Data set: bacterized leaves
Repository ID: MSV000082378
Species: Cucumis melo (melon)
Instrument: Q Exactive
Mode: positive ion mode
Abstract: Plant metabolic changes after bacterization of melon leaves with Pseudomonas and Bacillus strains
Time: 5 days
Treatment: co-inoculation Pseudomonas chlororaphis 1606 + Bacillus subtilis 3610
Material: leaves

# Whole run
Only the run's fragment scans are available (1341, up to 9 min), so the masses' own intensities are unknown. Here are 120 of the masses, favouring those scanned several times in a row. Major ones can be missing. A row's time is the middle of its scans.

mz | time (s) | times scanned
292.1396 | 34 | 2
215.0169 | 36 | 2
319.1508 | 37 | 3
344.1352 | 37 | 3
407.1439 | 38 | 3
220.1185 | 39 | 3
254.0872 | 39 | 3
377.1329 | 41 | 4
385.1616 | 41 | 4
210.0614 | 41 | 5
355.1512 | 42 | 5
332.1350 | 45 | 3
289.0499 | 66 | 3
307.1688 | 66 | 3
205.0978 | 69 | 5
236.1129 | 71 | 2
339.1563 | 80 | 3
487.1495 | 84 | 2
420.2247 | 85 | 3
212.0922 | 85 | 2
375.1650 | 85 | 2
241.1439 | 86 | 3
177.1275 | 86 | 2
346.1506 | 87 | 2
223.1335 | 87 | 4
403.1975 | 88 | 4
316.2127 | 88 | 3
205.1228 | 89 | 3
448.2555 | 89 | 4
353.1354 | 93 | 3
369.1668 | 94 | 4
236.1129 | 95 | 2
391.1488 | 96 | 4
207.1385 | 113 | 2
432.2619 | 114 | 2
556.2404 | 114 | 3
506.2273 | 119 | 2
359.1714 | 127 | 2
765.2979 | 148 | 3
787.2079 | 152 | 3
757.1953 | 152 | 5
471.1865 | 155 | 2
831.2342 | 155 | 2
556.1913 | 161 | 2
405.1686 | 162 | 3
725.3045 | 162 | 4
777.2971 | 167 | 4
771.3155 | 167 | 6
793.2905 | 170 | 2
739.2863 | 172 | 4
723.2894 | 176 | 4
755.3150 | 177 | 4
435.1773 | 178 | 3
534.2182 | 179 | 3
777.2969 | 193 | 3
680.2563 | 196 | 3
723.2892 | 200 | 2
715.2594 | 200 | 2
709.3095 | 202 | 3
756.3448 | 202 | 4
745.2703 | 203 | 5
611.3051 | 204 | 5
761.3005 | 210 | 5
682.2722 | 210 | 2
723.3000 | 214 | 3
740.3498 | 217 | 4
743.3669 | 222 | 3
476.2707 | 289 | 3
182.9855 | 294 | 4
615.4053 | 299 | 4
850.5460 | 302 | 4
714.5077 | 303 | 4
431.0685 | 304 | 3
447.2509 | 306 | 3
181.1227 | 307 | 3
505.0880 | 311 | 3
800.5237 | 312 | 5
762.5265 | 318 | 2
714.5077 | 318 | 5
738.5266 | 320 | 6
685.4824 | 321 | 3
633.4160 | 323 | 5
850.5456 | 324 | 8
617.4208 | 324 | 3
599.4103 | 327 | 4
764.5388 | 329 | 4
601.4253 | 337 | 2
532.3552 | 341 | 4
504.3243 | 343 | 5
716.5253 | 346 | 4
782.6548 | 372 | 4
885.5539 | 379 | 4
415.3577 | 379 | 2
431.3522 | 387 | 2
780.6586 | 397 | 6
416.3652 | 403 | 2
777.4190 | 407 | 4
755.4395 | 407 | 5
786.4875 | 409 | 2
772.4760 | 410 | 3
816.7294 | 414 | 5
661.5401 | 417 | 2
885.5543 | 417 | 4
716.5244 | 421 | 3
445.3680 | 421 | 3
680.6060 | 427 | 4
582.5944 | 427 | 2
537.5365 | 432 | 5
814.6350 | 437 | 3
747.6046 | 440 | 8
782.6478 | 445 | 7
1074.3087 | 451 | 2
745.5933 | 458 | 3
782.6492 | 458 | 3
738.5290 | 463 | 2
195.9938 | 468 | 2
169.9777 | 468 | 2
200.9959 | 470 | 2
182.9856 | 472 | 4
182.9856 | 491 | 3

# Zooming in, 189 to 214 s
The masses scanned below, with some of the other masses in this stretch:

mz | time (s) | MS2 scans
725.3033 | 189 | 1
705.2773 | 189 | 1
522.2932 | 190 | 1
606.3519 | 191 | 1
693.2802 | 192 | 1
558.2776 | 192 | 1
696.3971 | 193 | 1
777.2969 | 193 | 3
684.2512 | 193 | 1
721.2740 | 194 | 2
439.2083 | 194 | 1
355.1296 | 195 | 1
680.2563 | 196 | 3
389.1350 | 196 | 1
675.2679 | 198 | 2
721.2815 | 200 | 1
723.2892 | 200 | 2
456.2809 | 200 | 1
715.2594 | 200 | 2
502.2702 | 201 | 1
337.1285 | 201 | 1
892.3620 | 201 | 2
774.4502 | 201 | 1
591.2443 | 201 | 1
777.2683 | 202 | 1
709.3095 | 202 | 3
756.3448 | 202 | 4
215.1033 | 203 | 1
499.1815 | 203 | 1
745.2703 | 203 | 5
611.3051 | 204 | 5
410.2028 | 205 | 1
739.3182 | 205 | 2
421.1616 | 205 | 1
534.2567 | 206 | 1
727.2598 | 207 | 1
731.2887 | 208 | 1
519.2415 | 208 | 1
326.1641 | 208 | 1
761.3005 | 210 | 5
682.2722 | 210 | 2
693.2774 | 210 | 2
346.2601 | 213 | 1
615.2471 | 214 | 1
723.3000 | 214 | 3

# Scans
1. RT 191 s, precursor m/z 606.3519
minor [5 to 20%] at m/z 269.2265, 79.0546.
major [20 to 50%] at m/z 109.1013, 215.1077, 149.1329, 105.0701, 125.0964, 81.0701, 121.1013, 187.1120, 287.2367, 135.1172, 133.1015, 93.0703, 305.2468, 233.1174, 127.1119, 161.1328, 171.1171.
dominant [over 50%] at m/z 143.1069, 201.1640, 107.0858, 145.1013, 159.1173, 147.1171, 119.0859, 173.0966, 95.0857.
Likely formula C29H48O12 ([M+NH4]+, ion C29H52NO12+).
Annotated peaks: 79.0546 C6H7+; 81.0701 C6H9+; 93.0703 C7H9+; 95.0857 C7H11+; 105.0701 C8H9+; 107.0858 C8H11+; 109.1013 C8H13+; 119.0859 C9H11+; 121.1013 C9H13+; 125.0964 C8H13O+; 127.1119 C8H15O+; 133.1015 C10H13+; 135.1172 C10H15+; 143.1069 C8H15O2+; 145.1013 C11H13+; 147.1171 C11H15+; 149.1329 C11H17+; 159.1173 C12H15+; 161.1328 C12H17+; 171.1171 C13H15+; 173.0966 C12H13O+; 187.1120 C13H15O+; 201.1640 C15H21+; 215.1077 C14H15O2+; 233.1174 C14H17O3+; 269.2265 C20H29+; 287.2367 C20H31O+; 305.2468 C20H33O2+

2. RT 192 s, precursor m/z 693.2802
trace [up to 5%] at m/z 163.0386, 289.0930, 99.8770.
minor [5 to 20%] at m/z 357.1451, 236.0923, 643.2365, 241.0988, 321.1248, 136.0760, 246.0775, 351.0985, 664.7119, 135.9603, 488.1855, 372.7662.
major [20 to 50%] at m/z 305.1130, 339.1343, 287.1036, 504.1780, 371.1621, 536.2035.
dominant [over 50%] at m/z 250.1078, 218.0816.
Low-mass fragments fit 136.0760 C8H10NO+. Formula candidates: C38H42N2NaO9+, score 0.12.

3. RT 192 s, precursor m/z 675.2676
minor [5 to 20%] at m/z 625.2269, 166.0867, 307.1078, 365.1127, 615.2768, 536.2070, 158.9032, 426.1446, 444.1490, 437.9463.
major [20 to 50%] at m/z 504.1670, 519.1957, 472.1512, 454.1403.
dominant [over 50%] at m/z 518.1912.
Likely formula C35H38N4O10 ([M+H]+, ion C35H39N4O10+). Likely class: Tetrapyrroles and derivatives.
Annotated peaks: 166.0867 C9H12NO2+; 307.1078 C18H15N2O3+; 365.1127 C20H17N2O5+; 426.1446 C25H20N3O4+; 454.1403 C26H20N3O5+; 472.1512 C26H22N3O6+; 504.1670 C28H26NO8+; 518.1912 C28H28N3O7+; 536.2070 C33H30NO6+

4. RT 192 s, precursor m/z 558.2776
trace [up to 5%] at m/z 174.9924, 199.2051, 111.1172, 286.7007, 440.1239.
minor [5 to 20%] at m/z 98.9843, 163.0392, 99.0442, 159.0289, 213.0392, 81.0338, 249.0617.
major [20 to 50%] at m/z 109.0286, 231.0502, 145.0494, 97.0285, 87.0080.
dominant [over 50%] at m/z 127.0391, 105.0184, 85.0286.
Likely formula C23H40O14 ([M+NH4]+, ion C23H44NO14+).
Annotated peaks: 81.0338 C5H5O+; 85.0286 C4H5O2+; 87.0080 C3H3O3+; 97.0285 C5H5O2+; 99.0442 C5H7O2+; 105.0184 C3H5O4+; 109.0286 C6H5O2+; 127.0391 C6H7O3+; 145.0494 C6H9O4+; 159.0289 C6H7O5+; 163.0392 C9H7O3+; 213.0392 C9H9O6+; 231.0502 C9H11O7+; 249.0617 C9H13O8+

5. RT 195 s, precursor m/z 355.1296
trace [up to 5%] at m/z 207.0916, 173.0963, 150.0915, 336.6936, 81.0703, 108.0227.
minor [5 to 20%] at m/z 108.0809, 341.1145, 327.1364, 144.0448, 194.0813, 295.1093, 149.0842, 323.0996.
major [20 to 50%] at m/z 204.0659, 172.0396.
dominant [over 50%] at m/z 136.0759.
Best ion formula, uncertain: C19H19N2O5+. Another ion of the same compound would help confirm this.
Annotated peaks: 81.0703 C6H9+; 108.0809 C7H10N+; 136.0759 C8H10NO+; 144.0448 C9H6NO+; 150.0915 C9H12NO+; 172.0396 C10H6NO2+; 173.0963 C12H13O+; 194.0813 C10H12NO3+; 204.0659 C11H10NO3+; 207.0916 C14H11N2+; 295.1093 C17H15N2O3+ loss of C2H4O2; 341.1145 C18H17N2O5+ loss of CH2

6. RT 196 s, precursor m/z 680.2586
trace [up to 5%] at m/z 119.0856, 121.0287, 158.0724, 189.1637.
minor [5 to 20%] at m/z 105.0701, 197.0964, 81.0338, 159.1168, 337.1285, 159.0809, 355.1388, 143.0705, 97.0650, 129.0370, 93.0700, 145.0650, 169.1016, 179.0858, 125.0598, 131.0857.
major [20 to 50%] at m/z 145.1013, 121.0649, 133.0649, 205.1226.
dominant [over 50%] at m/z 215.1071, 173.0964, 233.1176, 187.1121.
Low-mass fragments fit 169.1016 C13H13+, 159.1168 C12H15+, 145.1013 C11H13+, 143.0705 C7H11O3+, 131.0857 C10H11+, 125.0598 C7H9O2+, 121.0649 C8H9O+, 105.0701 C8H9+, 97.0650 C6H9O+, 93.0700 C7H9+, 81.0338 C5H5O+. Formula candidates: C32H42NO15+, score 0.20.

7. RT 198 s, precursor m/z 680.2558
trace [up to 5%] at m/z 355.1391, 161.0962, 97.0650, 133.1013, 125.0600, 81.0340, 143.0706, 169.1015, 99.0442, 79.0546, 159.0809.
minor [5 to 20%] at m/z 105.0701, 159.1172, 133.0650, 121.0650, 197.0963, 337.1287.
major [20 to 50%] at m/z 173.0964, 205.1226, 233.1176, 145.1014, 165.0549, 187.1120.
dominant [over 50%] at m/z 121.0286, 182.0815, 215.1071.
Formula candidates: C32H42NO15+, score 0.75. Top candidate: [M+NH4]+ of C32H38O15. Assuming C32H42NO15+: assigned product ions: 355.1391 C17H23O8+, 337.1287 C17H21O7+, 233.1176 C14H17O3+, 215.1071 C14H15O2+, 205.1226 C13H17O2+, 197.0963 C14H13O+, 187.1120 C13H15O+, 182.0815 C9H12NO3+, 173.0964 C12H13O+, 165.0549 C9H9O3+, 159.1172 C12H15+, 145.1014 C11H13+, 133.0650 C9H9O+, 121.0650 C8H9O+, 121.0286 C7H5O2+, 105.0701 C8H9+.

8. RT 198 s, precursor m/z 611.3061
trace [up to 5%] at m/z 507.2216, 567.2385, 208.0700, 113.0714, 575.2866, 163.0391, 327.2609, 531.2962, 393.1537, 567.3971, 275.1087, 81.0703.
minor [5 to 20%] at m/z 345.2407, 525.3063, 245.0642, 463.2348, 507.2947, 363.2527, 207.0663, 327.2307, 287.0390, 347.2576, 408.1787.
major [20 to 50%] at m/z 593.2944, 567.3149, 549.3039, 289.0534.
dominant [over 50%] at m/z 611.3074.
Likely formula C29H48O12 ([M+Na]+, ion C29H48NaO12+). Likely class: Prenol lipids.
Annotated peaks: 163.0391 C9H7O3+; 207.0663 C11H11O4+; 245.0642 C8H14NaO7+; 289.0534 C9H14NaO9+; 327.2307 C20H32NaO2+; 345.2407 C20H34NaO3+; 549.3039 C28H46NaO9+ loss of CH2O3; 567.3149 C28H48NaO10+ loss of CO2; 593.2944 C29H46NaO11+ loss of H2O; 611.3074 C29H48NaO12+ precursor

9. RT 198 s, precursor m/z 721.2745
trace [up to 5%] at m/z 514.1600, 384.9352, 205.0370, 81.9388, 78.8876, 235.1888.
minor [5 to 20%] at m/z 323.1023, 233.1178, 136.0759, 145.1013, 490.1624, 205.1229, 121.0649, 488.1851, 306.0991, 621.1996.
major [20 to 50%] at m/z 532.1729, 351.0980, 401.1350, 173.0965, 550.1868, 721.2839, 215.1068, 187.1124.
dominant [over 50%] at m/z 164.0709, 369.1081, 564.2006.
Low-mass fragments fit 145.1013 C11H13+, 136.0759 C8H10NO+, 121.0649 C8H9O+.

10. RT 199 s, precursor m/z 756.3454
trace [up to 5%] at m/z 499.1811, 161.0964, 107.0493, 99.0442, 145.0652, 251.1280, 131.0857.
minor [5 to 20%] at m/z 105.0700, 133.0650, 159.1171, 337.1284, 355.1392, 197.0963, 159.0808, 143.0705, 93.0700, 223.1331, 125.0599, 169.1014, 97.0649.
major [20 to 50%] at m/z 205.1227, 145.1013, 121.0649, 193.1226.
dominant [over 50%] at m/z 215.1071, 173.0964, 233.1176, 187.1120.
Best ion formula, uncertain: C36H54NO16+.
Annotated peaks: 93.0700 C7H9+; 97.0649 C6H9O+; 105.0700 C8H9+; 107.0493 C7H7O+; 121.0649 C8H9O+; 125.0599 C7H9O2+; 133.0650 C9H9O+; 143.0705 C7H11O3+; 145.1013 C11H13+; 159.0808 C11H11O+; 159.1171 C12H15+; 161.0964 C11H13O+; 169.1014 C13H13+; 173.0964 C12H13O+; 187.1120 C13H15O+; 193.1226 C12H17O2+; 197.0963 C14H13O+; 205.1227 C13H17O2+; 215.1071 C14H15O2+; 223.1331 C13H19O3+; 233.1176 C14H17O3+; 337.1284 C17H21O7+; 355.1392 C17H23O8+; 499.1811 C23H31O12+

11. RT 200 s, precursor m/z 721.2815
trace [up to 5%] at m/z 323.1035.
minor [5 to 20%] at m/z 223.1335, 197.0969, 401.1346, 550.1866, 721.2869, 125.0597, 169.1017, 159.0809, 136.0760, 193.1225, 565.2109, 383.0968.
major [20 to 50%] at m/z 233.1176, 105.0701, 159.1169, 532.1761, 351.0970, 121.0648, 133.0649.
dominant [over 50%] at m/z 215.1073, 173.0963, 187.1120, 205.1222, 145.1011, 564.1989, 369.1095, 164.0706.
Low-mass fragments fit 169.1017 C13H13+, 159.1169 C12H15+, 145.1011 C11H13+, 136.0760 C8H10NO+, 125.0597 C7H9O2+, 121.0648 C8H9O+, 105.0701 C8H9+.

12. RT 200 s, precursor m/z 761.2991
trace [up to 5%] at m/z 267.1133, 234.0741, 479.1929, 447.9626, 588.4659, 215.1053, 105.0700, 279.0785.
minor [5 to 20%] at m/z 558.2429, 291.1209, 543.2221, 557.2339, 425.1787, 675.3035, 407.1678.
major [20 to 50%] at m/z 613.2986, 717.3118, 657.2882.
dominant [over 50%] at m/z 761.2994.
Likely formula C36H50O16 ([M+Na]+, ion C36H50NaO16+).
Annotated peaks: 291.1209 C14H20NaO5+; 407.1678 C19H28NaO8+; 425.1787 C19H30NaO9+; 558.2429 C28H39NaO10+•; 613.2986 C32H46NaO10+; 657.2882 C33H46NaO12+; 675.3035 C35H47O13+ loss of CH3NaO3; 717.3118 C35H50NaO14+ loss of CO2; 761.2994 C36H50NaO16+ precursor

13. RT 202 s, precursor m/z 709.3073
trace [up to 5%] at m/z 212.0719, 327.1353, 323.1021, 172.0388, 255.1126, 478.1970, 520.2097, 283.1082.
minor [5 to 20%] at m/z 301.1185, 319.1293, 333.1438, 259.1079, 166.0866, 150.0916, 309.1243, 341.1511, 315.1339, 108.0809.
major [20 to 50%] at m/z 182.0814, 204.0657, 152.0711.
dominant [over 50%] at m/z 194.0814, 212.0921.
Low-mass fragments fit 152.0711 C8H10NO2+, 150.0916 C9H12NO+, 108.0809 C7H10N+.

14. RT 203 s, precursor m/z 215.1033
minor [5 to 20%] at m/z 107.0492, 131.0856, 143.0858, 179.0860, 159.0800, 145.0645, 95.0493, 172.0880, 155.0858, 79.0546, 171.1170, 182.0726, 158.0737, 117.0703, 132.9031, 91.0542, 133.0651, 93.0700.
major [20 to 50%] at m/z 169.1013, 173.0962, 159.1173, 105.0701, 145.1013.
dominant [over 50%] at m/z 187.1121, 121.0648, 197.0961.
Low-mass fragments fit 159.1173 C12H15+, 145.1013 C11H13+, 131.0856 C10H11+, 121.0648 C8H9O+, 117.0703 C9H9+, 107.0492 C7H7O+, 105.0701 C8H9+, 95.0493 C6H7O+, 93.0700 C7H9+, 91.0542 C7H7+, 79.0546 C6H7+.

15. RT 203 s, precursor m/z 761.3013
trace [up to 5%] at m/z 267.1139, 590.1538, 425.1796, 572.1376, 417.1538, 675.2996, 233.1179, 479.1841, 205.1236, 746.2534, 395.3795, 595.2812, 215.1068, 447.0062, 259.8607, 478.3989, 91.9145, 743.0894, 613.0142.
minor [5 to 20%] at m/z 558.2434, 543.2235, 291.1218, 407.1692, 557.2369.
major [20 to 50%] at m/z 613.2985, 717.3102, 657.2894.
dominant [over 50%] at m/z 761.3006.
Likely formula C36H50O16 ([M+Na]+, ion C36H50NaO16+).
Annotated peaks: 205.1236 C13H17O2+; 233.1179 C14H17O3+; 291.1218 C14H20NaO5+; 543.2235 C29H35O10+; 558.2434 C28H39NaO10+•; 613.2985 C32H46NaO10+; 675.2996 C33H48NaO13+ loss of C3H2O3; 717.3102 C35H50NaO14+ loss of CO2; 761.3006 C36H50NaO16+ precursor

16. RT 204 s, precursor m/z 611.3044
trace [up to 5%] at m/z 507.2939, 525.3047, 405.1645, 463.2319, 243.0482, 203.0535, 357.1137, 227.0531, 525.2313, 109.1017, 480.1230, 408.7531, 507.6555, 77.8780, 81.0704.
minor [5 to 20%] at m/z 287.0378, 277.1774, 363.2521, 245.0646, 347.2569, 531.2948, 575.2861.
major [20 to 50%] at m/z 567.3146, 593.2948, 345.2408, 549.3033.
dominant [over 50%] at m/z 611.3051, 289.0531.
Likely formula C29H48O12 ([M+Na]+, ion C29H48NaO12+).
Annotated peaks: 203.0535 C6H12NaO6+; 227.0531 C8H12NaO6+; 243.0482 C8H12NaO7+; 245.0646 C8H14NaO7+; 277.1774 C15H26NaO3+; 287.0378 C9H12NaO9+; 289.0531 C9H14NaO9+; 345.2408 C20H34NaO3+; 347.2569 C20H36NaO3+; 463.2319 C23H36NaO8+; 525.3047 C26H46NaO9+ loss of C3H2O3; 531.2948 C28H44NaO8+ loss of CH4O4; 549.3033 C28H46NaO9+ loss of CH2O3; 567.3146 C28H48NaO10+ loss of CO2; 593.2948 C29H46NaO11+ loss of H2O; 611.3051 C29H48NaO12+ precursor

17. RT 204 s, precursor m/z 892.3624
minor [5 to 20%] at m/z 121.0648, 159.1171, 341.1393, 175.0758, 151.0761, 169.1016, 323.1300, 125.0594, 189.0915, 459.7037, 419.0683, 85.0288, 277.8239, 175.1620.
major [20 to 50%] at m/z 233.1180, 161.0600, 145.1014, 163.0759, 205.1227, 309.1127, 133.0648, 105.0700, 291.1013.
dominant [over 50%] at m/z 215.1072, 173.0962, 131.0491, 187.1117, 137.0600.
Best ion formula, uncertain: C43H58NO19+.
Annotated peaks: 85.0288 C4H5O2+; 105.0700 C8H9+; 121.0648 C8H9O+; 125.0594 C7H9O2+; 131.0491 C9H7O+; 133.0648 C9H9O+; 137.0600 C8H9O2+; 145.1014 C11H13+; 151.0761 C9H11O2+; 159.1171 C12H15+; 161.0600 C10H9O2+; 163.0759 C10H11O2+; 169.1016 C13H13+; 173.0962 C12H13O+; 175.0758 C11H11O2+; 187.1117 C13H15O+; 189.0915 C12H13O2+; 205.1227 C13H17O2+; 215.1072 C14H15O2+; 233.1180 C14H17O3+; 291.1013 C19H15O3+; 309.1127 C19H17O4+; 341.1393 C20H21O5+; 419.0683 C12H19O16+

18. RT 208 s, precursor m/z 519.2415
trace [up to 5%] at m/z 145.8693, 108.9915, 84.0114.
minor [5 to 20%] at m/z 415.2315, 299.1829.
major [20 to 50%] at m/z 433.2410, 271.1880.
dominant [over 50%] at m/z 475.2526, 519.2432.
Likely formula C22H40O12 ([M+Na]+, ion C22H40NaO12+).
Annotated peaks: 271.1880 C13H28NaO4+; 299.1829 C14H28NaO5+; 415.2315 C19H36NaO8+; 433.2410 C19H38NaO9+ loss of C3H2O3; 475.2526 C21H40NaO10+ loss of CO2; 519.2432 C22H40NaO12+ precursor

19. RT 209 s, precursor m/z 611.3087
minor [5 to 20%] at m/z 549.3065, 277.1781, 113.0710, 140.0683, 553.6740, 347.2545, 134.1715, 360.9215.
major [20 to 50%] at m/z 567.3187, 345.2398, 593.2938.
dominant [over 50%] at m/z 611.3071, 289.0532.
Likely formula C29H48O12 ([M+Na]+, ion C29H48NaO12+).
Annotated peaks: 277.1781 C15H26NaO3+; 289.0532 C9H14NaO9+; 345.2398 C20H34NaO3+; 549.3065 C28H46NaO9+ loss of CH2O3; 593.2938 C29H46NaO11+ loss of H2O; 611.3071 C29H48NaO12+ precursor

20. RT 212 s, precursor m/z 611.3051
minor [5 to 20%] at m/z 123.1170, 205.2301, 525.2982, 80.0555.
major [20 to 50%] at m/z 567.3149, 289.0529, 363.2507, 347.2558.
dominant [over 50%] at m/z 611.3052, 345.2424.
Likely formula C29H48O12 ([M+Na]+, ion C29H48NaO12+). Likely class: Prenol lipids.
Annotated peaks: 123.1170 C9H15+; 289.0529 C9H14NaO9+; 345.2424 C22H33O3+; 347.2558 C20H36NaO3+; 363.2507 C20H36NaO4+; 567.3149 C28H48NaO10+ loss of CO2; 611.3052 C29H48NaO12+ precursor

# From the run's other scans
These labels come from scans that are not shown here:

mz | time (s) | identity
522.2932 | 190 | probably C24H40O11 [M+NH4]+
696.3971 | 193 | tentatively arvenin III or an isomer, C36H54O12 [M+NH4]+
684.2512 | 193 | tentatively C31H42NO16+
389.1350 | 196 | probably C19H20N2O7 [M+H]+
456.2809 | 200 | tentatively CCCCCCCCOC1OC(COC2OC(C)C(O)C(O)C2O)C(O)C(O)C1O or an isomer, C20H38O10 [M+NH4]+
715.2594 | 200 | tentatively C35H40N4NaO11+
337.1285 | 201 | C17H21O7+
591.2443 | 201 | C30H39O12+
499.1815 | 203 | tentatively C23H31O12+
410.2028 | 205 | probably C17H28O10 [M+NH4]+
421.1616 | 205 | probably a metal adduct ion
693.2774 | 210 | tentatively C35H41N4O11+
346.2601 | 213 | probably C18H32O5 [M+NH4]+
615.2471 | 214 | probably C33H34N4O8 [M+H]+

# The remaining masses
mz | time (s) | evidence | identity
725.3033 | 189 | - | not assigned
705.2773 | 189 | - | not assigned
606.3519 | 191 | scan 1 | probably C29H48O12 [M+NH4]+
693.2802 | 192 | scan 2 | not assigned
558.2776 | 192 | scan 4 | probably C23H40O14 [M+NH4]+
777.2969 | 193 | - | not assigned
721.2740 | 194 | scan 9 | not assigned
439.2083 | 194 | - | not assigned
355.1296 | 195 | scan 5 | tentatively C19H19N2O5+
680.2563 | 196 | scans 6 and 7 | not assigned
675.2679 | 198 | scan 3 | probably C35H38N4O10 [M+H]+
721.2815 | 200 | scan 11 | not assigned
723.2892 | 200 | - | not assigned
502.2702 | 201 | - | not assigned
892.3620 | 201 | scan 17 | tentatively C43H58NO19+
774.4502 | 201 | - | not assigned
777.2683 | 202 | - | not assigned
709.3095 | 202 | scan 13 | not assigned
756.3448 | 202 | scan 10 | tentatively C36H54NO16+
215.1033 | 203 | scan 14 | not assigned
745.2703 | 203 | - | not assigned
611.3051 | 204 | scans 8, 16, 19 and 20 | probably C29H48O12 [M+Na]+
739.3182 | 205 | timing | probably [M+H]+ of the molecule that gives 761.3005 (C36H50O16)
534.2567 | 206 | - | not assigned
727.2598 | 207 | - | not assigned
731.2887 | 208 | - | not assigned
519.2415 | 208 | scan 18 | probably C22H40O12 [M+Na]+
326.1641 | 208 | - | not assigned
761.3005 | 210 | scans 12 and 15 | probably C36H50O16 [M+Na]+
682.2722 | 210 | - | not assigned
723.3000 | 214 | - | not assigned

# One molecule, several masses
- At 210 s, 2 masses probably come from one molecule, C36H50O16: 761.3005 [M+Na]+ and 739.3182 [M+H]+.